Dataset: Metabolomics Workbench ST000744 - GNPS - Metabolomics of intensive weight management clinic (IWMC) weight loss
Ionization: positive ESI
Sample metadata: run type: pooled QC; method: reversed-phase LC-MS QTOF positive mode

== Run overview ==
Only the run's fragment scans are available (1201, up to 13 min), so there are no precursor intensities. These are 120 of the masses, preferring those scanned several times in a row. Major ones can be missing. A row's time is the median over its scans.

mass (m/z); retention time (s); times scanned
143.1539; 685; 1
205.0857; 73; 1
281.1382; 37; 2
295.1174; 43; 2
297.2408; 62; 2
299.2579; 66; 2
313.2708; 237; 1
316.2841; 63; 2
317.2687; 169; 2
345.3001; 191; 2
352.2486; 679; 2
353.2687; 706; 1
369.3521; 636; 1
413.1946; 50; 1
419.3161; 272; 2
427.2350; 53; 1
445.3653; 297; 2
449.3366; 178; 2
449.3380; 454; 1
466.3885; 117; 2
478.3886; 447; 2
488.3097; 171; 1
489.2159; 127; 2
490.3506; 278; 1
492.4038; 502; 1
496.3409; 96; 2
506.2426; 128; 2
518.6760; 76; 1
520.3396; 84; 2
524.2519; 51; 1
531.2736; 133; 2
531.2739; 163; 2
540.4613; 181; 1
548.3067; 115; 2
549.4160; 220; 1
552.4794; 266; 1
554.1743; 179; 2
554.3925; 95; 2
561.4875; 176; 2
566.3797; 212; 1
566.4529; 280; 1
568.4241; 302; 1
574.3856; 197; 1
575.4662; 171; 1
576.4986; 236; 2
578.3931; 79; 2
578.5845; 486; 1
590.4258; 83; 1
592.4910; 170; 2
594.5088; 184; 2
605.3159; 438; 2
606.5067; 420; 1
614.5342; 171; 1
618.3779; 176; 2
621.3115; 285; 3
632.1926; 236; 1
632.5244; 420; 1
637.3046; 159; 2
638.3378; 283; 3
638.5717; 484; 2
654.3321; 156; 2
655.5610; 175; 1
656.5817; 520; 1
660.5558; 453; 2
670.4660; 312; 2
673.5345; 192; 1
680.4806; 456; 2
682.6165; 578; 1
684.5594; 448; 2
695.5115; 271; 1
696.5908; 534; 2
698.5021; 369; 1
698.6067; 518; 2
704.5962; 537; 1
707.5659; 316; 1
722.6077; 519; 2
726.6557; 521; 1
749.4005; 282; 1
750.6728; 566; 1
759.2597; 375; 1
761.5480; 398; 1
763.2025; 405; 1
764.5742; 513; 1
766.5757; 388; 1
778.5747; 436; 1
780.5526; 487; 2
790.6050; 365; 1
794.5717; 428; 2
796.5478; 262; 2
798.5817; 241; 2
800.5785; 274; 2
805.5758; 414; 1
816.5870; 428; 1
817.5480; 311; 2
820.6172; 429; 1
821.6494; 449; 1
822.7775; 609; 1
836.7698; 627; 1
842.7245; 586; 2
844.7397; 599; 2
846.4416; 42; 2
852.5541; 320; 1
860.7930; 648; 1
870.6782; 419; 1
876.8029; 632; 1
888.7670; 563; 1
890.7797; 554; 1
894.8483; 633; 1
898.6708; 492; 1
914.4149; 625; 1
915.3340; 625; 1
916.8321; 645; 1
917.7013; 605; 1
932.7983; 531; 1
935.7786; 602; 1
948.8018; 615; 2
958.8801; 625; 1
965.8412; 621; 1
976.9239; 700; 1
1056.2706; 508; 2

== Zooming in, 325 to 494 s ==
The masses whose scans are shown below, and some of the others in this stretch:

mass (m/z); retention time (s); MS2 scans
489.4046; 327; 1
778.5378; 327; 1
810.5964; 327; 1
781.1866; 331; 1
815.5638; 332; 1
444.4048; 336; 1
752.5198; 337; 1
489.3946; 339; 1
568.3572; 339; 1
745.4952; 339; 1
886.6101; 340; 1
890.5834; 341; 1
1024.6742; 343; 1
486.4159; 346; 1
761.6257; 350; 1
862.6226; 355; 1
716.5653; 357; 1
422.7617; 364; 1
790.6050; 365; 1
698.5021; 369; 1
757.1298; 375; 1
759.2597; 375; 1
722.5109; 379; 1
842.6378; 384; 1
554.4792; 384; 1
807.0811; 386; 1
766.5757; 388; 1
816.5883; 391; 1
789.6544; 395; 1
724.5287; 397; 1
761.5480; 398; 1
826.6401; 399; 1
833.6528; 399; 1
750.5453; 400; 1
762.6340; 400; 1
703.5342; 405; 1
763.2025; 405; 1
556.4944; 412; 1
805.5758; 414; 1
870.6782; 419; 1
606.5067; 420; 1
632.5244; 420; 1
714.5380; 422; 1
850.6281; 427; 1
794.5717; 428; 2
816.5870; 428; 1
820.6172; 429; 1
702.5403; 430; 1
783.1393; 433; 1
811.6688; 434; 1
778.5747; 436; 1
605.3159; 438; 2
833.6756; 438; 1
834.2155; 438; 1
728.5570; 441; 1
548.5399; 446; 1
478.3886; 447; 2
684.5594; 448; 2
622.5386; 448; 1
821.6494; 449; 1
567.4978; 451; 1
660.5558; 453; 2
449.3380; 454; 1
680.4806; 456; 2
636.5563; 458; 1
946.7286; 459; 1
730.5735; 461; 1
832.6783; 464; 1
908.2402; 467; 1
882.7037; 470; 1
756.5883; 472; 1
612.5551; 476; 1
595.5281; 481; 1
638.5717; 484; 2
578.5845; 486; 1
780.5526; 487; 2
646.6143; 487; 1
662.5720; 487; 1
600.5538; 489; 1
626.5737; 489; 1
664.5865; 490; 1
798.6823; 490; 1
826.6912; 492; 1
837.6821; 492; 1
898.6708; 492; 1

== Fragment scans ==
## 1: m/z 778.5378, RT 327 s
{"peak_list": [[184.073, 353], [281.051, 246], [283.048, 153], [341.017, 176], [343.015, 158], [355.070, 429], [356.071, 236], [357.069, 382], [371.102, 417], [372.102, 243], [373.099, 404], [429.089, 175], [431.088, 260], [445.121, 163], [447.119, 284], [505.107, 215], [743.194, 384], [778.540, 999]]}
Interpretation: Lipid: PC 36:6 (C44H76NO8P, [M+H]+).
Assigned peaks: 184.073: C5H15NO4P+ | 283.048: C15H9NO5+• | 371.102: C20H20O5P+ | 778.540: C44H77NO8P+ precursor

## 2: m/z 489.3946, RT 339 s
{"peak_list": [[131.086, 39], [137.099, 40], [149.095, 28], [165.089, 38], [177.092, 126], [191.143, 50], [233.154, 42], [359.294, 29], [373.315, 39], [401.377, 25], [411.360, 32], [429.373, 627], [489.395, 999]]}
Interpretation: The ion is C31H53O4+.
Assigned peaks: 131.086: C10H11+ | 149.095: C10H13O+ | 177.092: C11H13O2+ | 191.143: C13H19O+ | 233.154: C15H21O2+ | 359.294: C24H39O2+ | 401.377: C28H49O+ | 411.360: C29H47O+ | 429.373: C29H49O2+ | 489.395: C31H53O4+ precursor

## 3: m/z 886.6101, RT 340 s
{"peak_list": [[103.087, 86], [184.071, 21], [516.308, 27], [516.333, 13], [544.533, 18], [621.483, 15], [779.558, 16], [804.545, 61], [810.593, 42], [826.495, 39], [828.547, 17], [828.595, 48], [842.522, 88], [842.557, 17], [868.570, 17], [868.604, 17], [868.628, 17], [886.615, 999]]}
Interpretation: By mass alone: 103.087 C4H11N2O+.

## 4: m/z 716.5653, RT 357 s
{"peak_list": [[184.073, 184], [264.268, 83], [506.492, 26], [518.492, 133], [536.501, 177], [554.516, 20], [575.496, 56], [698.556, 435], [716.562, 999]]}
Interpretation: Losses from the precursor: H2O to 698.556, C6H12O6 to 536.501.

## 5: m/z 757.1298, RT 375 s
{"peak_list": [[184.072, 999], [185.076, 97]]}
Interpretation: Ranked ion formulas (unconfirmed): C21H34N4O24P+, score 0.12.

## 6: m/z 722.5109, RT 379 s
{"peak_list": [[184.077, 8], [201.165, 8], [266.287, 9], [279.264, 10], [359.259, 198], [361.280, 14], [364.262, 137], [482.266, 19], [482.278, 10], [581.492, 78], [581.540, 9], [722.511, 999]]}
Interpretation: Ion C41H73NO7P+, likely [M+H]+ of C41H72NO7P; structure open. Likely class: Glycerophospholipids.
Assigned peaks: 359.259: C23H35O3+ | 482.266: C25H41NO6P+ | 581.492: C39H65O3+ | 722.511: C41H73NO7P+ precursor

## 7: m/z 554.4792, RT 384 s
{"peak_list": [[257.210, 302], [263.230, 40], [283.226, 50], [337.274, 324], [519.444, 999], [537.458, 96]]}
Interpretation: [M+NH4]+ of DG 12:0_18:2, C33H60O5 (rule-based lipid annotation).
Assigned peaks: 257.210: C15H29O3+ | 283.226: C17H31O3+ | 337.274: C21H37O3+

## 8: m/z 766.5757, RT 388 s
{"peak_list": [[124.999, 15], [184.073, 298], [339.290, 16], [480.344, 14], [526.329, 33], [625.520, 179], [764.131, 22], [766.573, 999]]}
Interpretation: Level 3: PC O-36:5 | C44H80NO7P | [M+H]+.
Assigned peaks: 124.999: C2H6O4P+ | 184.073: C5H15NO4P+ | 339.290: C21H39O3+ | 480.344: C24H51NO6P+ | 526.329: C28H49NO6P+ | 625.520: C41H69O4+ | 766.573: C44H81NO7P+ precursor

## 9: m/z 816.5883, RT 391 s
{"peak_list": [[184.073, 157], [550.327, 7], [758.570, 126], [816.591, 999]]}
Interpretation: Ion C48H83NO7P+, likely [M+H]+ of C48H82NO7P; structure open. Likely class: Glycerophospholipids.
Assigned peaks: 184.073: C5H15NO4P+ | 550.327: C30H49NO6P+ | 816.591: C48H83NO7P+ precursor

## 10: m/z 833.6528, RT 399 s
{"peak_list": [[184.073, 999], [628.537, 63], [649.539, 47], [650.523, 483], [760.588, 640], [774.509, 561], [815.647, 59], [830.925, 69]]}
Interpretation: Probably SM 44:6;O2, C49H89N2O6P, as [M+H]+.
Assigned peaks: 184.073: C5H15NO4P+ | 760.588: C45H81N2O5P+•

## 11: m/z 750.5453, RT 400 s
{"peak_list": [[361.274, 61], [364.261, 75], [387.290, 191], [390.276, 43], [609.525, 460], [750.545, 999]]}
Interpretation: Ion C43H77NO7P+, likely [M+H]+ of C43H76NO7P; structure open. Likely class: Glycerophospholipids.
Assigned peaks: 361.274: C23H37O3+ | 364.261: C18H39NO4P+ | 387.290: C25H39O3+ | 390.276: C20H41NO4P+ | 609.525: C41H69O3+ | 750.545: C43H77NO7P+ precursor

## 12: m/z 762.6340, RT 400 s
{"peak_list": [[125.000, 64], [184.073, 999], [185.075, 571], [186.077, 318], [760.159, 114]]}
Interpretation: Lipid: PC O-35:0 (C43H88NO7P, [M+H]+).
Assigned peaks: 125.000: C2H6O4P+ | 184.073: C5H15NO4P+

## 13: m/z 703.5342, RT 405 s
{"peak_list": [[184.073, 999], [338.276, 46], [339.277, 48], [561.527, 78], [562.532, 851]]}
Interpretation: Ion C38H76N2O7P+, likely [M+H]+ of C38H75N2O7P; structure open.
Assigned peaks: 184.073: C5H15NO4P+ | 339.277: C16H40N2O3P+ | 562.532: C33H73NO3P+

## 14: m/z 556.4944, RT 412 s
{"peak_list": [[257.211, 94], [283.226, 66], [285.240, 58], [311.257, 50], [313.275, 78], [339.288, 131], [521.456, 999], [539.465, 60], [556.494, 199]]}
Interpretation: Ion C33H66NO5+, likely [M+NH4]+ of C33H62O5; structure open. Likely class: Glycerolipids.
Assigned peaks: 257.211: C15H29O3+ | 283.226: C17H31O3+ | 311.257: C19H35O3+ | 313.275: C19H37O3+ | 339.288: C21H39O3+ | 521.456: C33H61O4+ | 539.465: C33H63O5+ | 556.494: C33H66NO5+ precursor

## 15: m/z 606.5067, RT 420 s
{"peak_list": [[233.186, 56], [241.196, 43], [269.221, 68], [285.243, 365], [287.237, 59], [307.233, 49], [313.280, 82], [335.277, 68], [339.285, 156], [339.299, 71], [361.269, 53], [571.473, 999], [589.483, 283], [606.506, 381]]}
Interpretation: Best ion formula, uncertain: C37H68NO5+.
Assigned peaks: 241.196: C18H25+ | 285.243: C17H33O3+ | 287.237: C20H31O+ | 335.277: C18H39O5+ | 571.473: C37H63O4+ | 589.483: C37H65O5+ | 606.506: C37H68NO5+ precursor

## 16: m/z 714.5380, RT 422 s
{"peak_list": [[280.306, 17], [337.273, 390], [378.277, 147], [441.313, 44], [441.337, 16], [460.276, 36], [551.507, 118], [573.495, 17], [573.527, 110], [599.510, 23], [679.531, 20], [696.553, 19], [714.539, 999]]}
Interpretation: The ion is C40H77NO7P+. Likely class: Glycerophospholipids.
Assigned peaks: 337.273: C21H37O3+ | 441.313: C25H46O4P+ | 551.507: C38H65NO+• | 714.539: C40H77NO7P+ precursor

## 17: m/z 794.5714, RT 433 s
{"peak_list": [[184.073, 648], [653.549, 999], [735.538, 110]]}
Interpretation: The ion is C45H81NO8P+. Likely class: Glycerophospholipids.
Assigned peaks: 184.073: C5H15NO4P+ | 653.549: C43H73O4+

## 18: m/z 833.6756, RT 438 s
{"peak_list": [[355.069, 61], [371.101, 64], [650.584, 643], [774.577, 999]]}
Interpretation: Best ion formula, uncertain: C46H94N2O8P+.

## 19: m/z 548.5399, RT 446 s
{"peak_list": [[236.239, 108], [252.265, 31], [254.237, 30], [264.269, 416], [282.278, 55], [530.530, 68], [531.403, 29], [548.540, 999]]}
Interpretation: Lipid: Cer 18:1;O2/18:0 (C36H71NO3, [M+H-H2O]+).
Assigned peaks: 264.269: C18H34N+ | 282.278: C18H36NO+ | 530.530: C36H68NO+ | 548.540: C36H70NO2+ precursor

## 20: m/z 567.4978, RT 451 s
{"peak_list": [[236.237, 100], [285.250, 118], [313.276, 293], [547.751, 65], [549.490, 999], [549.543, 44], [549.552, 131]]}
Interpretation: Ion C35H67O5+, likely [M+H]+ of C35H66O5; structure open. Likely class: Glycerolipids. A better scan would help confirm this.
Assigned peaks: 549.490: C35H65O4+

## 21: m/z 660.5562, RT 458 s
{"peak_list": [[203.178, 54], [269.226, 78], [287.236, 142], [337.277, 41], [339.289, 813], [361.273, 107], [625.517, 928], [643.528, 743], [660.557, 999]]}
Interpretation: Level 3: DG 18:1_20:4 | C41H70O5 | [M+NH4]+.
Assigned peaks: 203.178: C15H23+ | 269.226: C20H29+ | 287.236: C20H31O+ | 339.289: C21H39O3+ | 361.273: C23H37O3+ | 625.517: C41H69O4+ | 643.528: C41H71O5+ | 660.557: C41H74NO5+ precursor

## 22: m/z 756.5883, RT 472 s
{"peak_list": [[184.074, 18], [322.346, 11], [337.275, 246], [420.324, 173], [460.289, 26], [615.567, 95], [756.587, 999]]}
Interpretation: The ion is C43H83NO7P+. Likely class: Glycerophospholipids.
Assigned peaks: 322.346: C22H44N+ | 337.275: C21H37O3+ | 420.324: C22H47NO4P+ | 615.567: C41H75O3+ | 756.587: C43H83NO7P+ precursor

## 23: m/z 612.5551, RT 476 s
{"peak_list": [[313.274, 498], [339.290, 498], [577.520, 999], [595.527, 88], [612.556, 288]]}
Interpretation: diacylglycerol; DG 16:0_18:1; C37H70O5; [M+NH4]+.
Assigned peaks: 313.274: C19H37O3+ | 339.290: C21H39O3+ | 577.520: C37H69O4+ | 595.527: C37H71O5+ | 612.556: C37H74NO5+ precursor

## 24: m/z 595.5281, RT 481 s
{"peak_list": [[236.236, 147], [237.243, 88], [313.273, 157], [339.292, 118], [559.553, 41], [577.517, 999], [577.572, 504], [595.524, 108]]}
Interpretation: Comes out with scan 23, and together they fit one molecule, C37H70O5, as [M+NH4]+ there and [M+H]+ here. So this ion is probably C37H71O5+.
Assigned peaks: 313.273: C19H37O3+ | 577.517: C37H69O4+ | 595.524: C37H71O5+ precursor

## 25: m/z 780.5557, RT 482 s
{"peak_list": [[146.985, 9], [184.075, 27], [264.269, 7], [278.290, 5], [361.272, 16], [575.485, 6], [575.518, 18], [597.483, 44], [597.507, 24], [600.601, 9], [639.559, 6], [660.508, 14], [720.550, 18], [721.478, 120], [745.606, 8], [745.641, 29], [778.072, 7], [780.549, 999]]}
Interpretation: [M+H]+ of PC 36:5, C44H78NO8P.
Assigned peaks: 146.985: C4H4O4P+ | 184.075: C12H10NO+ | 264.269: C18H34N+ | 361.272: C23H37O3+ | 597.483: C32H70O7P+ | 660.508: C40H71NO4P+ | 721.478: C41H70O8P+ | 780.549: C44H79NO8P+ precursor

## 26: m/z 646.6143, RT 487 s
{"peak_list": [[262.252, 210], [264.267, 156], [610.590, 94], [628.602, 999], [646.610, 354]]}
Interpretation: Ion C42H80NO3+, likely [M+H]+ of C42H79NO3; structure open. Likely class: Sphingolipids.
Assigned peaks: 262.252: C18H32N+ | 264.267: C18H34N+ | 610.590: C42H76NO+ | 628.602: C42H78NO2+ | 646.610: C42H80NO3+ precursor

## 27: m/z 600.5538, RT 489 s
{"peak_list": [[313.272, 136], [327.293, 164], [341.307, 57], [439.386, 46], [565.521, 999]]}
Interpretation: Best ion formula, uncertain: C36H74NO5+.
Assigned peaks: 313.272: C19H37O3+ | 327.293: C23H37N+• | 565.521: C36H69O4+

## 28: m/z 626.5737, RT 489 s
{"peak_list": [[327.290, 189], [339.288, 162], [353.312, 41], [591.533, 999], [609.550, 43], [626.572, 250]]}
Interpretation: Ion C38H76NO5+, likely [M+NH4]+ of C38H72O5; structure open. Likely class: Glycerolipids.
Assigned peaks: 327.290: C20H39O3+ | 339.288: C21H39O3+ | 591.533: C38H71O4+ | 626.572: C38H76NO5+ precursor

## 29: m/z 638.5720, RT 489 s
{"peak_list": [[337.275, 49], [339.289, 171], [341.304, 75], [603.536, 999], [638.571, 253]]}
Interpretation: Ion C39H76NO5+, likely [M+NH4]+ of C39H72O5; structure open. Likely class: Glycerolipids.
Assigned peaks: 339.289: C21H39O3+ | 341.304: C21H41O3+ | 603.536: C39H71O4+ | 638.571: C39H76NO5+ precursor

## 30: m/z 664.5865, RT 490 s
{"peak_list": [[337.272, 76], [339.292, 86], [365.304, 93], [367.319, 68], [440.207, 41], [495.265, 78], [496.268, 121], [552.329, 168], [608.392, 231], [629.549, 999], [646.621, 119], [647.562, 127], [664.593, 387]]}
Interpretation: Ion C41H78NO5+, likely [M+NH4]+ of C41H74O5; structure open. Likely class: Glycerolipids.
Assigned peaks: 337.272: C21H37O3+ | 365.304: C23H41O3+ | 367.319: C23H43O3+ | 629.549: C41H73O4+ | 647.562: C41H75O5+ | 664.593: C41H78NO5+ precursor

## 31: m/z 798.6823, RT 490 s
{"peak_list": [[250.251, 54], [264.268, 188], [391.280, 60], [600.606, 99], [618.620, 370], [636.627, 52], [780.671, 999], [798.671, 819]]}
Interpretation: Ion C47H92NO8+, likely [M+H]+ of C47H91NO8; structure open. Likely class: Sphingolipids.
Assigned peaks: 264.268: C18H34N+ | 600.606: C41H78NO+ | 618.620: C41H80NO2+ | 636.627: C41H82NO3+ | 780.671: C47H90NO7+ | 798.671: C47H92NO8+ precursor

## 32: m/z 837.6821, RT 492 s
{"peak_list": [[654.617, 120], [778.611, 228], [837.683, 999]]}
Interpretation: [M+Na]+ of SM 42:1;O2, C47H95N2O6P.
Assigned peaks: 778.611: C44H86NNaO6P+ | 837.683: C47H95N2NaO6P+ precursor

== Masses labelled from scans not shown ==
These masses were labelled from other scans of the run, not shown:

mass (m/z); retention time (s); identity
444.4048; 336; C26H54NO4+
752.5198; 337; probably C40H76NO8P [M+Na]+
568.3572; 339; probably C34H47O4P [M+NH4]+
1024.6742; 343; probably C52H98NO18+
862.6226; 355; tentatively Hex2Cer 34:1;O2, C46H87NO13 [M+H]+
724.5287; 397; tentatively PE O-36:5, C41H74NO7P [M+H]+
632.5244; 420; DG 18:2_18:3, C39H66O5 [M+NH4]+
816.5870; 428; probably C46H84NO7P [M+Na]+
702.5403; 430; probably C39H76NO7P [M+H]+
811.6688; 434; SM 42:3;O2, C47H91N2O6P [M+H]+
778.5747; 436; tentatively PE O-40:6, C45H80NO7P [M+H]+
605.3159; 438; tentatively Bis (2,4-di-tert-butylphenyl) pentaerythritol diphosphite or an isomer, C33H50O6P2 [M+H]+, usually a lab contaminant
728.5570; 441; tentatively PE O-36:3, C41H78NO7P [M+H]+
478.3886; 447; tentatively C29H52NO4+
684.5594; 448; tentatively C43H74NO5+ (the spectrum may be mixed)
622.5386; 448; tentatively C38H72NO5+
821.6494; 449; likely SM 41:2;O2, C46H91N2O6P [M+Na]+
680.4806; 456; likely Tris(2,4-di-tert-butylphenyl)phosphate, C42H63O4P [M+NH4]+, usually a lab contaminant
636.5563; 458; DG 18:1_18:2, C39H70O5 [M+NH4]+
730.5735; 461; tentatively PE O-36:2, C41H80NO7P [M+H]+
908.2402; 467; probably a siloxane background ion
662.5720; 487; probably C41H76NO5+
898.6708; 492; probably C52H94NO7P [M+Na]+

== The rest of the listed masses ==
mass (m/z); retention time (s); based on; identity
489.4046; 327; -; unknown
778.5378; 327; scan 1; PC 36:6, C44H76NO8P [M+H]+
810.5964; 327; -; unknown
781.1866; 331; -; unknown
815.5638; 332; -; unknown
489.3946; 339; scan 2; C31H53O4+
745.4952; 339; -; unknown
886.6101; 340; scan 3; unknown
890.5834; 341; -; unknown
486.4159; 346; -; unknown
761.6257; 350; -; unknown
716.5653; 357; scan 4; unknown
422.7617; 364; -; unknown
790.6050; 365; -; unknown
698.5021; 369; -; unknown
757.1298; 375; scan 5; unknown
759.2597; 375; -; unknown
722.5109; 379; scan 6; probably C41H72NO7P [M+H]+
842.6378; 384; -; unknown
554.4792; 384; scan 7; DG 12:0_18:2, C33H60O5 [M+NH4]+
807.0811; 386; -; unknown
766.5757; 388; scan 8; PC O-36:5, C44H80NO7P [M+H]+
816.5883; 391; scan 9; probably C48H82NO7P [M+H]+
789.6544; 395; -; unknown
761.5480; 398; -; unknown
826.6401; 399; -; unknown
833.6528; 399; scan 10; likely SM 44:6;O2, C49H89N2O6P [M+H]+
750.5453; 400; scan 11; probably C43H76NO7P [M+H]+
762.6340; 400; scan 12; PC O-35:0, C43H88NO7P [M+H]+
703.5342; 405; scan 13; probably C38H75N2O7P [M+H]+
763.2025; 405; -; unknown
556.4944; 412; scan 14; probably C33H62O5 [M+NH4]+
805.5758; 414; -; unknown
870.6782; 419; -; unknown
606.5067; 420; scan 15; tentatively C37H68NO5+
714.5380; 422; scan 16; C40H77NO7P+
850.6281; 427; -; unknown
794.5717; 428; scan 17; C45H81NO8P+
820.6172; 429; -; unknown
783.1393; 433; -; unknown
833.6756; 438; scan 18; tentatively C46H94N2O8P+
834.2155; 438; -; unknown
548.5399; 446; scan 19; Cer 18:1;O2/18:0, C36H71NO3 [M+H-H2O]+
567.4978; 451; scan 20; probably C35H66O5 [M+H]+
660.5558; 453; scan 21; DG 18:1_20:4, C41H70O5 [M+NH4]+
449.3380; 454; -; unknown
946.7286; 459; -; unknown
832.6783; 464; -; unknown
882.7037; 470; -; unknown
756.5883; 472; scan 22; C43H83NO7P+
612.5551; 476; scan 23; DG 16:0_18:1, C37H70O5 [M+NH4]+
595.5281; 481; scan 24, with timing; probably [M+H]+ of the molecule that gives 612.5551 (DG 16:0_18:1)
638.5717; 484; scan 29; probably C39H72O5 [M+NH4]+
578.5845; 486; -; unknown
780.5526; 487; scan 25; PC 36:5, C44H78NO8P [M+H]+
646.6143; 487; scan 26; probably C42H79NO3 [M+H]+
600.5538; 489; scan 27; tentatively C36H74NO5+
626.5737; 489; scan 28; probably C38H72O5 [M+NH4]+
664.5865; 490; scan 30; probably C41H74O5 [M+NH4]+
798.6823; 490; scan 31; probably C47H91NO8 [M+H]+
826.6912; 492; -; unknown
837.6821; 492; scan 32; SM 42:1;O2, C47H95N2O6P [M+Na]+

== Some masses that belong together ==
- At 476 s, 2 masses probably come from one molecule, DG 16:0_18:1 (C37H70O5): 612.5551 [M+NH4]+ and 595.5281 [M+H]+.